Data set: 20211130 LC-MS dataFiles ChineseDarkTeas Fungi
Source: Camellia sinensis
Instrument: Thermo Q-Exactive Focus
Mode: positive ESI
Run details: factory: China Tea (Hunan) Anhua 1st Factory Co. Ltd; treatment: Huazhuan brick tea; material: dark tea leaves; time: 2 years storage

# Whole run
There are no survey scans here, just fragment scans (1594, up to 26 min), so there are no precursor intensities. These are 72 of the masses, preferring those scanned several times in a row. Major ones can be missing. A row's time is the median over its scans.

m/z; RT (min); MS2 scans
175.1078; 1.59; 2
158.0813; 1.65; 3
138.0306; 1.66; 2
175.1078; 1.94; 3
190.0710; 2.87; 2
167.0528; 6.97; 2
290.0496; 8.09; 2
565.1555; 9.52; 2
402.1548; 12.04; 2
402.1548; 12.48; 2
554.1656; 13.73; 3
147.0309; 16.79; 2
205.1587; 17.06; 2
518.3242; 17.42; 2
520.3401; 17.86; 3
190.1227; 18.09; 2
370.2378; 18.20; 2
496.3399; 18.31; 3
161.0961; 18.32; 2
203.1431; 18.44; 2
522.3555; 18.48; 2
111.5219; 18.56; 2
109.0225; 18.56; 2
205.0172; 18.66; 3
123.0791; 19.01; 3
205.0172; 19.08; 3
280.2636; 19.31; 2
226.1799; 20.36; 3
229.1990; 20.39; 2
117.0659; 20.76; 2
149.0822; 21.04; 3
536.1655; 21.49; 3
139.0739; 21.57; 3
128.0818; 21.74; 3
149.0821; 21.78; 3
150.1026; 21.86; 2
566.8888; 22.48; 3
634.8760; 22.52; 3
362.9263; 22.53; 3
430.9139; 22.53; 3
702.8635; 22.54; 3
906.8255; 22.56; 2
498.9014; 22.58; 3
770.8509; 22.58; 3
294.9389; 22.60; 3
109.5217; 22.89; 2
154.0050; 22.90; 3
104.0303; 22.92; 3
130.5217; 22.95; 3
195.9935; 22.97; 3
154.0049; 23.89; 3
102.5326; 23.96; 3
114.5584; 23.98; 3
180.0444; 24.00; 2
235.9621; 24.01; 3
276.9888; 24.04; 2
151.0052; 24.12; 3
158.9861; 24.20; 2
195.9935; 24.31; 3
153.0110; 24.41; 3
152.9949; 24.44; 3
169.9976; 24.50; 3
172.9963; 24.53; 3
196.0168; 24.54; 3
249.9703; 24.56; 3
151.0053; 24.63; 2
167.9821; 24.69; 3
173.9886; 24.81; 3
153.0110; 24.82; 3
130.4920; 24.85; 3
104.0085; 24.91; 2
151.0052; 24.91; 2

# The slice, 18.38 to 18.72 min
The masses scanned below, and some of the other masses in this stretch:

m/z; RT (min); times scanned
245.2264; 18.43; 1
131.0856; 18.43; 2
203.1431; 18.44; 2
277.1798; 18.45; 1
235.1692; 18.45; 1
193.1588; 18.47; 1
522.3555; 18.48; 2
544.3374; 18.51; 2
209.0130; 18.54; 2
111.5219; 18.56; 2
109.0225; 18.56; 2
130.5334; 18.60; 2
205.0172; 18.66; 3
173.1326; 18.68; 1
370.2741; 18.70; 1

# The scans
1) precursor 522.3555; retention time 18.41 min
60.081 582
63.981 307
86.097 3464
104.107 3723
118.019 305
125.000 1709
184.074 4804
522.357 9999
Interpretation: Lipid: LPC 18:1 (C26H52NO7P, [M+H]+). The chain is known only by its carbons and double bonds.
Peaks: m/z 60.081 C3H10N+; m/z 86.097 C5H12N+; m/z 104.107 C5H14NO+; m/z 125.000 C2H6O4P+; m/z 184.074 C5H15NO4P+; m/z 522.357 C26H53NO7P+ (precursor)

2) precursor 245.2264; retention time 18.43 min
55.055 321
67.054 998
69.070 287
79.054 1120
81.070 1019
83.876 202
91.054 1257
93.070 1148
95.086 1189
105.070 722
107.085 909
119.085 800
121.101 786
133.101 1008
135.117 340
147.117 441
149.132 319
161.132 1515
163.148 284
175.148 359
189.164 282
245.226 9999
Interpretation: Composition C18H29+; not identified further.
Peaks: m/z 55.055 C4H7+; m/z 67.054 C5H7+; m/z 69.070 C5H9+; m/z 79.054 C6H7+; m/z 81.070 C6H9+; m/z 91.054 C7H7+; m/z 93.070 C7H9+; m/z 95.086 C7H11+; m/z 105.070 C8H9+; m/z 107.085 C8H11+; m/z 119.085 C9H11+; m/z 121.101 C9H13+; m/z 133.101 C10H13+; m/z 135.117 C10H15+; m/z 147.117 C11H15+; m/z 149.132 C11H17+; m/z 161.132 C12H17+; m/z 163.148 C12H19+; m/z 175.148 C13H19+; m/z 189.164 C14H21+; m/z 245.226 C18H29+ (precursor)

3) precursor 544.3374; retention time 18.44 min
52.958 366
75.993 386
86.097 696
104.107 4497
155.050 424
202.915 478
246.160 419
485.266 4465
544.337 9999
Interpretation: Appears at about the same time as scan 1, and the two masses fit one molecule, C26H52NO7P, as [M+H]+ there and [M+Na]+ here. So this ion is probably C26H52NNaO7P+.
Peaks: m/z 86.097 C5H12N+; m/z 104.107 C5H14NO+; m/z 155.050 C11H7O+; m/z 485.266 C23H43NaO7P+; m/z 544.337 C26H52NNaO7P+ (precursor)

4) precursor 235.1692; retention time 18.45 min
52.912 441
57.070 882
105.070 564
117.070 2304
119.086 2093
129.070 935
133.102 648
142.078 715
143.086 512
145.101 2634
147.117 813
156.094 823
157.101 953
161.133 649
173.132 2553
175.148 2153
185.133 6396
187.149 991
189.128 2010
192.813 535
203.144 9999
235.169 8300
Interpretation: Composition C15H23O2+; not identified further.
Peaks: m/z 57.070 C4H9+; m/z 105.070 C8H9+; m/z 117.070 C9H9+; m/z 119.086 C9H11+; m/z 129.070 C10H9+; m/z 133.102 C10H13+; m/z 145.101 C11H13+; m/z 147.117 C11H15+; m/z 157.101 C12H13+; m/z 161.133 C12H17+; m/z 173.132 C13H17+; m/z 175.148 C13H19+; m/z 185.133 C14H17+; m/z 187.149 C14H19+; m/z 189.128 C13H17O+; m/z 203.144 C14H19O+; m/z 235.169 C15H23O2+ (precursor)

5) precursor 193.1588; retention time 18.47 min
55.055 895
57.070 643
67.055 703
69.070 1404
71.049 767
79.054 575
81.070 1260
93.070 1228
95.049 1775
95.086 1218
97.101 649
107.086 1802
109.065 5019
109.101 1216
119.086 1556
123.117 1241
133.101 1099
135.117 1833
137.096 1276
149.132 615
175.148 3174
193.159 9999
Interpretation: Composition C13H21O+; not identified further.
Ranked candidates for C13H20O [M+H]+: Ionone, CC(=O)C=CC1C(C)=CCCC1(C)C (0.39); pseudoionone, CC(=O)C=CC=C(C)CCC=C(C)C (0.10); 7-methyl-4-propan-2-yl-1,3,3a,4,5,7a-hexahydroinden-2-one, CC1=CCC(C(C)C)C2CC(=O)CC12 (0.04); other (0.47)
Peaks: m/z 55.055 C4H7+; m/z 57.070 C4H9+; m/z 67.055 C5H7+; m/z 69.070 C5H9+; m/z 71.049 C4H7O+; m/z 79.054 C6H7+; m/z 81.070 C6H9+; m/z 93.070 C7H9+; m/z 95.049 C6H7O+; m/z 95.086 C7H11+; m/z 97.101 C7H13+; m/z 107.086 C8H11+; m/z 109.065 C7H9O+; m/z 109.101 C8H13+; m/z 119.086 C9H11+; m/z 123.117 C9H15+; m/z 133.101 C10H13+; m/z 135.117 C10H15+; m/z 137.096 C9H13O+; m/z 149.132 C11H17+; m/z 175.148 C13H19+; m/z 193.159 C13H21O+ (precursor)

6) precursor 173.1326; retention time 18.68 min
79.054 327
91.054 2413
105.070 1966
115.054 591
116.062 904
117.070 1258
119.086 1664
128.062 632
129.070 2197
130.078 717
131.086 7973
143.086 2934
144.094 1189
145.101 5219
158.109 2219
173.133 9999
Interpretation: Composition C13H17+; not identified further.
Peaks: m/z 79.054 C6H7+; m/z 91.054 C7H7+; m/z 105.070 C8H9+; m/z 115.054 C9H7+; m/z 116.062 C9H8+•; m/z 117.070 C9H9+; m/z 119.086 C9H11+; m/z 129.070 C10H9+; m/z 131.086 C10H11+; m/z 143.086 C11H11+; m/z 144.094 C11H12+•; m/z 145.101 C11H13+; m/z 158.109 C12H14+•; m/z 173.133 C13H17+ (precursor)

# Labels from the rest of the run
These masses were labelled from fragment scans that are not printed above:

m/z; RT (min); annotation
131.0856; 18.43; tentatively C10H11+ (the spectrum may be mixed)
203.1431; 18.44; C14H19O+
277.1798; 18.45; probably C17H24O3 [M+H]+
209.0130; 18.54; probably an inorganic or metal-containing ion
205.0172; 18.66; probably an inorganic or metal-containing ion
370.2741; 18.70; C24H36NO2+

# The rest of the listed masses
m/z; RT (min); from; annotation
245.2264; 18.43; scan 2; C18H29+
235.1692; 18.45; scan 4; C15H23O2+
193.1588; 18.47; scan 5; C13H21O+
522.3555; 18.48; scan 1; LPC 18:1, C26H52NO7P [M+H]+
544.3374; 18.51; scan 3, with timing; probably [M+Na]+ of the molecule that gives 522.3555 (LPC 18:1)
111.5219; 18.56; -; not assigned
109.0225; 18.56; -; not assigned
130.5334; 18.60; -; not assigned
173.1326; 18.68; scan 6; C13H17+

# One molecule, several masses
- At 18.48 min, 2 masses probably come from one molecule, LPC 18:1 (C26H52NO7P): 522.3555 [M+H]+ and 544.3374 [M+Na]+.